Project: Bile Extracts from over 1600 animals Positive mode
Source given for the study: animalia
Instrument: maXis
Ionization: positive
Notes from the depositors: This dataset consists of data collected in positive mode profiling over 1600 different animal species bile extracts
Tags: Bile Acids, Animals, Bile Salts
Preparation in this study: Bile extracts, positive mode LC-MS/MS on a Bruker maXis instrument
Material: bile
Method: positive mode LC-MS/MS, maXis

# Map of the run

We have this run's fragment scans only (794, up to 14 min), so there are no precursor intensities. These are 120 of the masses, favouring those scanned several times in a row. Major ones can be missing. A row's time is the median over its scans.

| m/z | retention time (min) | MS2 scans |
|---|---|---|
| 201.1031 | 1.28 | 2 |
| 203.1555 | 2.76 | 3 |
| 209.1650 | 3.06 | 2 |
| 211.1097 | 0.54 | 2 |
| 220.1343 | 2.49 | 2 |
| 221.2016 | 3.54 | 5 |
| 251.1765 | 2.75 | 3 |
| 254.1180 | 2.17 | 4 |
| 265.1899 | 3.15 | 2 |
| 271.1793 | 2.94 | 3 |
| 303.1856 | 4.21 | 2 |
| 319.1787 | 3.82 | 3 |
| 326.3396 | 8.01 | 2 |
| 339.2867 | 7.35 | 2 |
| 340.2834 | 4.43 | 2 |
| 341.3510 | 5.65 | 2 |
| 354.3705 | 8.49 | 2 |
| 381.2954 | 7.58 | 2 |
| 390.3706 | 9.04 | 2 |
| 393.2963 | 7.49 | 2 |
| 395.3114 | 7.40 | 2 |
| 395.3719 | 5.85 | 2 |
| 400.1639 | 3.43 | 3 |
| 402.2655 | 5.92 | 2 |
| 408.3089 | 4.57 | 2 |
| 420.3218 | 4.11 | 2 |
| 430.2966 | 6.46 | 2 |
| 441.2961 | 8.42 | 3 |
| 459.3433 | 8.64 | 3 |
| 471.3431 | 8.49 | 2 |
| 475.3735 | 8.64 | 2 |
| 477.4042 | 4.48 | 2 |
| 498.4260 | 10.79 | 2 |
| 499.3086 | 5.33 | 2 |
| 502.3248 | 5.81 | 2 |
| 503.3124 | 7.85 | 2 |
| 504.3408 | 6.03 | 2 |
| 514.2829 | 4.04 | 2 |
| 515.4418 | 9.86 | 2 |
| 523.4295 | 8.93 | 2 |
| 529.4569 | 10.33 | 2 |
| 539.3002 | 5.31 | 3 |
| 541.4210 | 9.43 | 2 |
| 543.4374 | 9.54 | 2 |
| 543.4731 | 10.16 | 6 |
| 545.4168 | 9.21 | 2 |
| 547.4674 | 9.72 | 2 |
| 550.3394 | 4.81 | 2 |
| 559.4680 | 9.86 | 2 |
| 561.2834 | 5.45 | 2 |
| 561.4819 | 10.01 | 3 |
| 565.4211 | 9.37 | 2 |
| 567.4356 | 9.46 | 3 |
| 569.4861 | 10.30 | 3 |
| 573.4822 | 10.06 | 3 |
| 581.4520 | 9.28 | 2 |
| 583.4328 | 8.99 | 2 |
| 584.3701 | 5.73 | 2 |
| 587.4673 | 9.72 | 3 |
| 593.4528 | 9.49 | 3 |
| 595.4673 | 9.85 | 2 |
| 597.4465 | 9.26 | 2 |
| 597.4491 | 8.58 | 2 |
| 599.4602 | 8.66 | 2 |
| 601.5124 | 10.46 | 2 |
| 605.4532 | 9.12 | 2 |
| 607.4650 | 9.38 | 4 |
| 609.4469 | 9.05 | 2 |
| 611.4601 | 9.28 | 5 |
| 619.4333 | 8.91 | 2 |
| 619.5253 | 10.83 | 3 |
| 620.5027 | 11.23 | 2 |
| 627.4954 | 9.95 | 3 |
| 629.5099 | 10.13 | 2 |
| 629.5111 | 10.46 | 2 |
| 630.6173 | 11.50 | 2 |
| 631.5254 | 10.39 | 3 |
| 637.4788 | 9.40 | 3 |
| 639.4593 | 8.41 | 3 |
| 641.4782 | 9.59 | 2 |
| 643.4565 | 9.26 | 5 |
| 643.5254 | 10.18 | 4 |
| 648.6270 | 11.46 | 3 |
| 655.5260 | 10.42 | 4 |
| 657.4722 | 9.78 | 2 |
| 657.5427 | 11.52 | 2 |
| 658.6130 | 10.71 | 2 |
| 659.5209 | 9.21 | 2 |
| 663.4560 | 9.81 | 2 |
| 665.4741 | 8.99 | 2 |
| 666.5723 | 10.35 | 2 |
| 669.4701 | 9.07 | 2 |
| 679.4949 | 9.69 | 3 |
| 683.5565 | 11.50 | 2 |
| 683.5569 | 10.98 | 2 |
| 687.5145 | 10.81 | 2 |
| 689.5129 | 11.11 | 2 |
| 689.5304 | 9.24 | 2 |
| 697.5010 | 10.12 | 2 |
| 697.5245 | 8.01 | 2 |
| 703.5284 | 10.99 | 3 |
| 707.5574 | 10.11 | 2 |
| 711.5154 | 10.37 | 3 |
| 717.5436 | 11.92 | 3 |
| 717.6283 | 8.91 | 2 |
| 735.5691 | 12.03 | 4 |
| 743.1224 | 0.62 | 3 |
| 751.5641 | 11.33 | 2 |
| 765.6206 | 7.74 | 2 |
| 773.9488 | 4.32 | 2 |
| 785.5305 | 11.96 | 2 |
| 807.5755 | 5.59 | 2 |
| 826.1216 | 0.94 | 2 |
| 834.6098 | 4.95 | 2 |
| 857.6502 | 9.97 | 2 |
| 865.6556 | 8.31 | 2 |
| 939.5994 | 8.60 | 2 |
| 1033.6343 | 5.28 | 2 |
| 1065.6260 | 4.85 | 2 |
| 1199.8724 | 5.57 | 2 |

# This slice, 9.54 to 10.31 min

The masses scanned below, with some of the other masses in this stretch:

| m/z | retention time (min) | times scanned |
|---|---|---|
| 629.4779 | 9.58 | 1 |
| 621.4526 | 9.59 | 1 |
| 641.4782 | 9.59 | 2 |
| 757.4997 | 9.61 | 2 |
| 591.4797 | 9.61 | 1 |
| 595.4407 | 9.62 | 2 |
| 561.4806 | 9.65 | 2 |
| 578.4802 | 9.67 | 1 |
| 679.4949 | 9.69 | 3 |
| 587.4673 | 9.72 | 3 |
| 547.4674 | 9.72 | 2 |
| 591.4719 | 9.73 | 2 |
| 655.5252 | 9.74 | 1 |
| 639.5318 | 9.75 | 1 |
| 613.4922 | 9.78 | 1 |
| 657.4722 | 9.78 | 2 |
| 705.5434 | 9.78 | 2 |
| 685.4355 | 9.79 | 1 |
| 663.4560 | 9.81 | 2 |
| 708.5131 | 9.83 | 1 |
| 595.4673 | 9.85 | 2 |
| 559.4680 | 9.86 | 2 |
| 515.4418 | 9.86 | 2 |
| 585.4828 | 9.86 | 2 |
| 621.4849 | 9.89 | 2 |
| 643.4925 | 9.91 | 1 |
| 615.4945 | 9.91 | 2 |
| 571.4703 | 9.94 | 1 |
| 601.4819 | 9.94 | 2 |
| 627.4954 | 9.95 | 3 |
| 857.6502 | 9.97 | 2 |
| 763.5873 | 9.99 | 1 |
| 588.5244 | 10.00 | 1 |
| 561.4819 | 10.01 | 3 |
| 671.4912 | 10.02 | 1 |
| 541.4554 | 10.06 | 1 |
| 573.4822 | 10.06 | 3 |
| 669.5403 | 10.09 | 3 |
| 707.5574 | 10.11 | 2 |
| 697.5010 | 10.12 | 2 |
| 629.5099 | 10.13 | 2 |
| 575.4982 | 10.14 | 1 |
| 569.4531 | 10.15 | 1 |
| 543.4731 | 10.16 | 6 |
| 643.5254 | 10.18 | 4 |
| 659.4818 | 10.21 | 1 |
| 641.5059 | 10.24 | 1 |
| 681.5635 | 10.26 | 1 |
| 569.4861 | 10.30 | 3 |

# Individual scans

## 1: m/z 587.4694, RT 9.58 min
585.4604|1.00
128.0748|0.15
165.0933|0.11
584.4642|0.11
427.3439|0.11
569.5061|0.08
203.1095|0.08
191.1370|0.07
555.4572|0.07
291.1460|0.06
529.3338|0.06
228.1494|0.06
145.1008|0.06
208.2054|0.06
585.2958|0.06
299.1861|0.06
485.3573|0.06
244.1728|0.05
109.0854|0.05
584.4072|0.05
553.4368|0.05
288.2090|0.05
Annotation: Ion formula probably C35H64NaO5+. A better scan would help confirm this.

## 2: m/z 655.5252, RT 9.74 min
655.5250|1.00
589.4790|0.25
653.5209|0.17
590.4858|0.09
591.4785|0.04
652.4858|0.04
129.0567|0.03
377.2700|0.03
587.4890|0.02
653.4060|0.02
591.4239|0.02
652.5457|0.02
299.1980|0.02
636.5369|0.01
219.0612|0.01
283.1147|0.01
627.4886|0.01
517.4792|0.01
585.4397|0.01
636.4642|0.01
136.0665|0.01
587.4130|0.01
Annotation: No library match. Tentative formulas, best first: C42H71O5+, score 0.34.

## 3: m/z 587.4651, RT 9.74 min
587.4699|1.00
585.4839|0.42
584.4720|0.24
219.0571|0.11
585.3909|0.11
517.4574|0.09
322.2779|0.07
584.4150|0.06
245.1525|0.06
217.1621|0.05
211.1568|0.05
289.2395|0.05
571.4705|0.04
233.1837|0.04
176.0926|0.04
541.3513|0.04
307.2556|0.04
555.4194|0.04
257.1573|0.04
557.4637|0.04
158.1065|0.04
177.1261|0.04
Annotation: Ion formula probably C35H64NaO5+. A better scan would help confirm this.

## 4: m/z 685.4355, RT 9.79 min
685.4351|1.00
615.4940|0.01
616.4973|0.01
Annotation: The ion is C42H63NaO4P+. Another ion of the same compound would help confirm this.

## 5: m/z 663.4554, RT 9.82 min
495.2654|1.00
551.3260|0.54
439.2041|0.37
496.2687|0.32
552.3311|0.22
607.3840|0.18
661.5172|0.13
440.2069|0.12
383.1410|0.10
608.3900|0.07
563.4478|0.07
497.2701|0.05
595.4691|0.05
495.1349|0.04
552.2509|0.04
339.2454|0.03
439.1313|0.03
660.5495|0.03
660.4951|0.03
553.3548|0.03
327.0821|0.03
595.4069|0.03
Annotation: Likely Tris(2,4-di-tert-butylphenyl)phosphate, CC(C)(C)c1ccc(OP(=O)(Oc2ccc(C(C)(C)C)cc2C(C)(C)C)Oc2ccc(C(C)(C)C)cc2C(C)(C)C)c(C(C)(C)C)c1 (C42H63O4P, [M+H]+). Class: Organic phosphoric acids and derivatives.
Chance of each structure for C42H63O4P [M+H]+: Tris(2,4-di-tert-butylphenyl)phosphate, CC(C)(C)c1ccc(OP(=O)(Oc2ccc(C(C)(C)C)cc2C(C)(C)C)Oc2ccc(C(C)(C)C)cc2C(C)(C)C)c(C(C)(C)C)c1, p=0.81 | none of these, p=0.19
Annotated peaks: 551.3260: C34H48O4P+ | 495.2654: C30H40O4P+ | 439.2041: C26H32O4P+ | 383.1410: C22H24O4P+

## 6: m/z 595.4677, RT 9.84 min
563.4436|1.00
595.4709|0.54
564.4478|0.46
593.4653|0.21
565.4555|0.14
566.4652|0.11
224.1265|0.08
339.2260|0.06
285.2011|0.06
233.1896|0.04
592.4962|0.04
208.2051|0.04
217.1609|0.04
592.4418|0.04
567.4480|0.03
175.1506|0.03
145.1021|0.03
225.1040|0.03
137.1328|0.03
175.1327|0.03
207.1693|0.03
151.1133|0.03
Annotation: Likely formula C37H64O4 ([M+Na]+, ion C37H64NaO4+). A better scan would help confirm this.
Chance of each structure for C37H64O4 [M+Na]+: CCCCCC=CCC=CCCCCCCCC(=O)OC(C=CCC=CCCCCCC)CCCCCCC(=O)O, p=0.15 | CCCCCC=CCC=CCCCCCCCC(=O)OC(C=CC=CCCCCCCCC(=O)OC)CCCCC (in silico), p=0.03 | octadeca-9,12-dienoyloxymethyl octadeca-9,12-dienoate, CCCCCC=CCC=CCCCCCCCC(=O)OCOC(=O)CCCCCCCC=CCC=CCCCCC, p=0.03 | none of these, p=0.79
Annotated peaks: 565.4555: C36H62NaO3+ | 563.4436: C36H60NaO3+ | 285.2011: C14H30NaO4+

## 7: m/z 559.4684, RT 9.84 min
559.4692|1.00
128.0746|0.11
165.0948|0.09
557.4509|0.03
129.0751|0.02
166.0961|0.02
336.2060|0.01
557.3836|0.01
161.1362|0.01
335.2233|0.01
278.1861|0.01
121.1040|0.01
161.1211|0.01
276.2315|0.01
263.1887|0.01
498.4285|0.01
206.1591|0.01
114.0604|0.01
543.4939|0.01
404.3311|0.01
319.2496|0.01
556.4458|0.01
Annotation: Ion formula probably C36H63O4+. A better scan would help confirm this.

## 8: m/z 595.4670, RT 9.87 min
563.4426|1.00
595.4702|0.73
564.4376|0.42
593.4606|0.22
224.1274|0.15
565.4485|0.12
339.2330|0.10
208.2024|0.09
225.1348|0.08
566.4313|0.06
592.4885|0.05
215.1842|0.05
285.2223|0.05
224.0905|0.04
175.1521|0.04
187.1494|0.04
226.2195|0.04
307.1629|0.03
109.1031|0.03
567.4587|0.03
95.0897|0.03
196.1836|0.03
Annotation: Likely formula C37H64O4 ([M+Na]+, ion C37H64NaO4+). A better scan would help confirm this.
Chance of each structure for C37H64O4 [M+Na]+: CCCCCC=CCC=CCCCCCCCC(=O)OC(C=CCC=CCCCCCC)CCCCCCC(=O)O, p=0.15 | CCCCCC=CCC=CCCCCCCCC(=O)OC(C=CC=CCCCCCCCC(=O)OC)CCCCC (in silico), p=0.03 | octadeca-9,12-dienoyloxymethyl octadeca-9,12-dienoate, CCCCCC=CCC=CCCCCCCCC(=O)OCOC(=O)CCCCCCCC=CCC=CCCCCC, p=0.03 | none of these, p=0.79
Annotated peaks: 595.4702: C37H64NaO4+ precursor | 563.4426: C36H60NaO3+ | 339.2330: C21H32NaO2+ | 187.1494: C14H19+

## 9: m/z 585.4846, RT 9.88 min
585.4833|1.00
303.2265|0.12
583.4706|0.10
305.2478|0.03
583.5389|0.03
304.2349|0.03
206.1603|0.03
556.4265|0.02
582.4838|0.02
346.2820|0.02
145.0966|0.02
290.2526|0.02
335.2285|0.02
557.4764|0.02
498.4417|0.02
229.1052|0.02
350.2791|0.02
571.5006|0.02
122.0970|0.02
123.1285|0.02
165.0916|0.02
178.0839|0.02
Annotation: Ion formula probably C38H65O4+. Another ion of the same compound would help confirm this.

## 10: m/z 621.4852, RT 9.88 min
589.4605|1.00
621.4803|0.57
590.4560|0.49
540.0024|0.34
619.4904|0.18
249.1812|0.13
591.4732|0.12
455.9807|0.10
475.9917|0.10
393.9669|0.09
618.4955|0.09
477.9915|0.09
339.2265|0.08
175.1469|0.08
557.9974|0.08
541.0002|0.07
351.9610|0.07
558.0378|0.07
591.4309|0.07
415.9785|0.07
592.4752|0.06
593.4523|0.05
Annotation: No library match. Formula: undetermined. Neutral losses: CH2O to 591.4732, CH4O to 589.4605.

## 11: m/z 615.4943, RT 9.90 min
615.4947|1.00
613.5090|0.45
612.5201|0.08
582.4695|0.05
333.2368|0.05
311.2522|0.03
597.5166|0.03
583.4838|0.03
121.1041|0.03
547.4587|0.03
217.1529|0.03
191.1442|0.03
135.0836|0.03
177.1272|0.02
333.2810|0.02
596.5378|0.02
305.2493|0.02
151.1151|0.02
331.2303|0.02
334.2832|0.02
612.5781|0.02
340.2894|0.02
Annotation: Ion formula probably C39H67O5+. A better scan would help confirm this.

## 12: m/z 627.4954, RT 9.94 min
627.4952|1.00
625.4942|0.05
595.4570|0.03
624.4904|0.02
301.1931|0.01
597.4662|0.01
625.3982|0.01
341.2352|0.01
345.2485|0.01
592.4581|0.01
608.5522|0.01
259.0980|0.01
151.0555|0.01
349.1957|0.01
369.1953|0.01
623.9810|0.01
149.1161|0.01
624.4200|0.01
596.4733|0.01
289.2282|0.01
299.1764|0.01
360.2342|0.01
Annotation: Ion formula probably C38H68NaO5+. A better scan would help confirm this.

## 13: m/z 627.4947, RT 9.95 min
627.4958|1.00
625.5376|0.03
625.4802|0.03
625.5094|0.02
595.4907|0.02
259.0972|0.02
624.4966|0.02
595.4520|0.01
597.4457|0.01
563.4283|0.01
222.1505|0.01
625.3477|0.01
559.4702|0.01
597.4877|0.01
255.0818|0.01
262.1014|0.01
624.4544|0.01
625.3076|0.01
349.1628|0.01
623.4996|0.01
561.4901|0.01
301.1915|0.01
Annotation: Ion formula probably C38H68NaO5+. A better scan would help confirm this.

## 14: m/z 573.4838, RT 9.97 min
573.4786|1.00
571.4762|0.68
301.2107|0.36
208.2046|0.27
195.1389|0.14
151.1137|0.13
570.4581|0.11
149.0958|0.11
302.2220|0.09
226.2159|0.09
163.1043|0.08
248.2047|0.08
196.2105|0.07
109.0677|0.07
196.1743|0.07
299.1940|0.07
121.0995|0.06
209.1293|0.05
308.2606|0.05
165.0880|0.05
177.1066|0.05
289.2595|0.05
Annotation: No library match. Formula: undetermined. By mass alone: 151.1137 C10H15O+.

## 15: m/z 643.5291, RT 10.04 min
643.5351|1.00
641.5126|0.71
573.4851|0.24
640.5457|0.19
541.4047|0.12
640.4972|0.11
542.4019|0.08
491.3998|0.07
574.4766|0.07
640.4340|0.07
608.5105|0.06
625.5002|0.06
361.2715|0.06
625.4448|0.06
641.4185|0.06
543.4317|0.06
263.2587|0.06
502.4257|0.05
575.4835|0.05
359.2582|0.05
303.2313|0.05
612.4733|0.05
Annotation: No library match. Tentative formulas, best first: C36H71N2O7+, score 0.10.

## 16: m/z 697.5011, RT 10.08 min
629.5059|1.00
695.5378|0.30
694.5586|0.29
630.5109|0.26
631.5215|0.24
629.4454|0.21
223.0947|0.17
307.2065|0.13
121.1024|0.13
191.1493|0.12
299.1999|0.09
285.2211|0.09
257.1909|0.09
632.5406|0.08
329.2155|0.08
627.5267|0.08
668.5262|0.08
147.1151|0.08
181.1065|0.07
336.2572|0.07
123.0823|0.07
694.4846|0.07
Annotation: Reads as inorganic or metal-containing ion. A better scan would help confirm this.

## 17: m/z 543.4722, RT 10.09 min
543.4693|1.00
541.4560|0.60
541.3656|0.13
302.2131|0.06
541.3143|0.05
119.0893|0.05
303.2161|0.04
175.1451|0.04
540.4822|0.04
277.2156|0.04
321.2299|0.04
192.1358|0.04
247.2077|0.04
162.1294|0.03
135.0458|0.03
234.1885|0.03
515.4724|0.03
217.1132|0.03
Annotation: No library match. Tentative formulas, best first: C31H63N2O5+, score 0.21.

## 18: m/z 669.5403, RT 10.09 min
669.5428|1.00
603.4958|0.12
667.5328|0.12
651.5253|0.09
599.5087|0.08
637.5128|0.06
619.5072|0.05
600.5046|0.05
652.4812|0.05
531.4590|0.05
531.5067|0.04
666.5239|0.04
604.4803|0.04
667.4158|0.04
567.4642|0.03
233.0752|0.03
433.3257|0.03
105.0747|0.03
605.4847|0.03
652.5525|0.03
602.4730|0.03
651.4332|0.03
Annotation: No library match. Tentative formulas, best first: C38H73N2O7+, score 0.10. Neutral losses: CH4O to 637.5128.

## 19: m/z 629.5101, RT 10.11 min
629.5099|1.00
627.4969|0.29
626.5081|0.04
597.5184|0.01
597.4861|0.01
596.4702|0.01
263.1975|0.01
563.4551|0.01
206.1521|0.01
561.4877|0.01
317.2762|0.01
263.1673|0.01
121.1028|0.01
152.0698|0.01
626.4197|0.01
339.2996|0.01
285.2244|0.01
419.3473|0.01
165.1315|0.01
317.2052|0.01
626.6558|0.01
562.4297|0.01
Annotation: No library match. Tentative formulas, best first: C35H69N2O7+, score 0.11.

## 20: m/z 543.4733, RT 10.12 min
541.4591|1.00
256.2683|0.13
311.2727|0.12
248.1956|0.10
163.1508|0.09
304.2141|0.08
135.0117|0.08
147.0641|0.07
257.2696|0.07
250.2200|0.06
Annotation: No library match. Tentative formulas, best first: C31H63N2O5+, score 0.11.

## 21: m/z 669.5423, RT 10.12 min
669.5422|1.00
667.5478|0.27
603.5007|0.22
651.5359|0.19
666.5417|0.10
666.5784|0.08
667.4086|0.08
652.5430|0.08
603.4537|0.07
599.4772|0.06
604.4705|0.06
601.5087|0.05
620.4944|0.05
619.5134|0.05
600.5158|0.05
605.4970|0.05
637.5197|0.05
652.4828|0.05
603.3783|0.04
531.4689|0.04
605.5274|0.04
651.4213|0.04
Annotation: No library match. Formula: undetermined. Neutral losses: H2O to 651.5359, CH4O to 637.5197, CH2O2 + H2O to 605.5274.

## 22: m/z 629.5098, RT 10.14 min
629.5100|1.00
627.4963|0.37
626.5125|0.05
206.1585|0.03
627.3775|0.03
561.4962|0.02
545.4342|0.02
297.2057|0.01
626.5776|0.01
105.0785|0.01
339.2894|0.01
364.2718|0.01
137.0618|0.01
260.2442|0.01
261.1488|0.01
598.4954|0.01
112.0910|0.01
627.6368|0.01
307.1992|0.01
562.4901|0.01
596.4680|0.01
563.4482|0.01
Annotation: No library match. Tentative formulas, best first: C35H69N2O7+, score 0.08.

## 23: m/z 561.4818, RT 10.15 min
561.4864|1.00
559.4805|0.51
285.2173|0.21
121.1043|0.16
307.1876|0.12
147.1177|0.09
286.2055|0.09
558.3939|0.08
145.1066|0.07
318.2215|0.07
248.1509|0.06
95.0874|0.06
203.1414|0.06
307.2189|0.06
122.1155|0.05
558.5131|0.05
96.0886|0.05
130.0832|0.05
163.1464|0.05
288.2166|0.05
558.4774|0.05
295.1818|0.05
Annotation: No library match. Formula: undetermined. By mass alone: 147.1177 C11H15+, 95.0874 C7H11+.

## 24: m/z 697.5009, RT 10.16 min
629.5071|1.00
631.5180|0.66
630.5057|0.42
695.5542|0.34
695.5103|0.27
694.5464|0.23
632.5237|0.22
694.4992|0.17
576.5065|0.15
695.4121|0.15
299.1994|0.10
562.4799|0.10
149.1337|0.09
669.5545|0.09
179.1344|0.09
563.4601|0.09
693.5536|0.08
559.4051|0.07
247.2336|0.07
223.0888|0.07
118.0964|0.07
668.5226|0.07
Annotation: Reads as inorganic or metal-containing ion. A better scan would help confirm this.

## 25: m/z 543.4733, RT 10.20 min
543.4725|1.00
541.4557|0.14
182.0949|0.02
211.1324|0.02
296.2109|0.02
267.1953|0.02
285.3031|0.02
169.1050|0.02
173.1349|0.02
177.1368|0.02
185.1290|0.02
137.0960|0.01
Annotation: Ion formula probably C34H64NaO3+. Another ion of the same compound would help confirm this.

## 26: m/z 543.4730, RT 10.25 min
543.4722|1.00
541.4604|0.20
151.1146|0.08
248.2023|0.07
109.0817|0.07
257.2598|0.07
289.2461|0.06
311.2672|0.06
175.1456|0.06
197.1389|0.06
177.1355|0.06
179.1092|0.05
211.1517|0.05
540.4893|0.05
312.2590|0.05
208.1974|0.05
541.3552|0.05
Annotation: Ion formula probably C34H64NaO3+. Another ion of the same compound would help confirm this.

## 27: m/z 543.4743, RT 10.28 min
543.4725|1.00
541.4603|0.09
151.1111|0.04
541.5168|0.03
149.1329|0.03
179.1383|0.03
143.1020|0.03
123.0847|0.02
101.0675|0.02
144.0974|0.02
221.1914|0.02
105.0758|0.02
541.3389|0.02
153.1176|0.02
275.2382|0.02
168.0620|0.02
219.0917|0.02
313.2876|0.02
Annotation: Ion formula probably C34H64NaO3+. Another ion of the same compound would help confirm this.

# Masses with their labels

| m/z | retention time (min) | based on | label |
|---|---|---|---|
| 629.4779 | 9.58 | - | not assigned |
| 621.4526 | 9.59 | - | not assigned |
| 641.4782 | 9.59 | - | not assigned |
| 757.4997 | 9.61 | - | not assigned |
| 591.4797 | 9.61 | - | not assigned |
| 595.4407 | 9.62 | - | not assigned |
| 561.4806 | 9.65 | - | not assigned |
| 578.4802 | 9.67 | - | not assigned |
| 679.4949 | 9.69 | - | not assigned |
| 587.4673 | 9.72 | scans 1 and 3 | tentatively C35H64NaO5+ |
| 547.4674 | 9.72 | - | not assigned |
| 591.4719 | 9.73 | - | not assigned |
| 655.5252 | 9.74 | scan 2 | not assigned |
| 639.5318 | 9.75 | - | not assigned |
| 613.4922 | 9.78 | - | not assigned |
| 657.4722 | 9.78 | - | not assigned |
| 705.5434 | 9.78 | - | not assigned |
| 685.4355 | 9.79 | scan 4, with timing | probably [M+Na]+ of the molecule that gives 663.4560 (likely Tris(2,4-di-tert-butylphenyl)phosphate), usually a lab contaminant |
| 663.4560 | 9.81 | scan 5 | likely Tris(2,4-di-tert-butylphenyl)phosphate, C42H63O4P [M+H]+, usually a lab contaminant |
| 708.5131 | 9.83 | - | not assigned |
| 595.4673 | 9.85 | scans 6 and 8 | probably C37H64O4 [M+Na]+ |
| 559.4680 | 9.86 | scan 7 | tentatively C36H63O4+ |
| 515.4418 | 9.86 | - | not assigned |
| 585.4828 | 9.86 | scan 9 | tentatively C38H65O4+ |
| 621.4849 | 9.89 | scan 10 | not assigned |
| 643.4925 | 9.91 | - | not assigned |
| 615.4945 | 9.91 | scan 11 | tentatively C39H67O5+ |
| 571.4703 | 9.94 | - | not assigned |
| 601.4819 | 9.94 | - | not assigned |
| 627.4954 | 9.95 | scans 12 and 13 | tentatively C38H68NaO5+ |
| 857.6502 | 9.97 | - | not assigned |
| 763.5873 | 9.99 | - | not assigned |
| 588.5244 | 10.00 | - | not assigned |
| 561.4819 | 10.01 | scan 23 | not assigned |
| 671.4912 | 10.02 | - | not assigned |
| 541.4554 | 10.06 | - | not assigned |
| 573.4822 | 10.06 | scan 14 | not assigned |
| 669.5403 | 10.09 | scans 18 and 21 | not assigned |
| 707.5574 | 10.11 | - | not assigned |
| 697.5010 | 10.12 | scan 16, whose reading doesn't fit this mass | not assigned |
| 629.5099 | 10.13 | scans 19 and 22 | not assigned |
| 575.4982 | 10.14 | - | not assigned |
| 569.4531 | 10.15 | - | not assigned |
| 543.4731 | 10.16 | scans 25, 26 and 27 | tentatively C34H64NaO3+ |
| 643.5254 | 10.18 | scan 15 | not assigned |
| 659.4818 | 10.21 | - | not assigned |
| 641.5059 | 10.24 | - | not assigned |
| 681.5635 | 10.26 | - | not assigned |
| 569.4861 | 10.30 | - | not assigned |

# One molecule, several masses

- At 9.81 min, 2 masses probably come from one molecule, likely Tris(2,4-di-tert-butylphenyl)phosphate (C42H63O4P), usually a lab contaminant: 663.4560 [M+H]+ and 685.4355 [M+Na]+.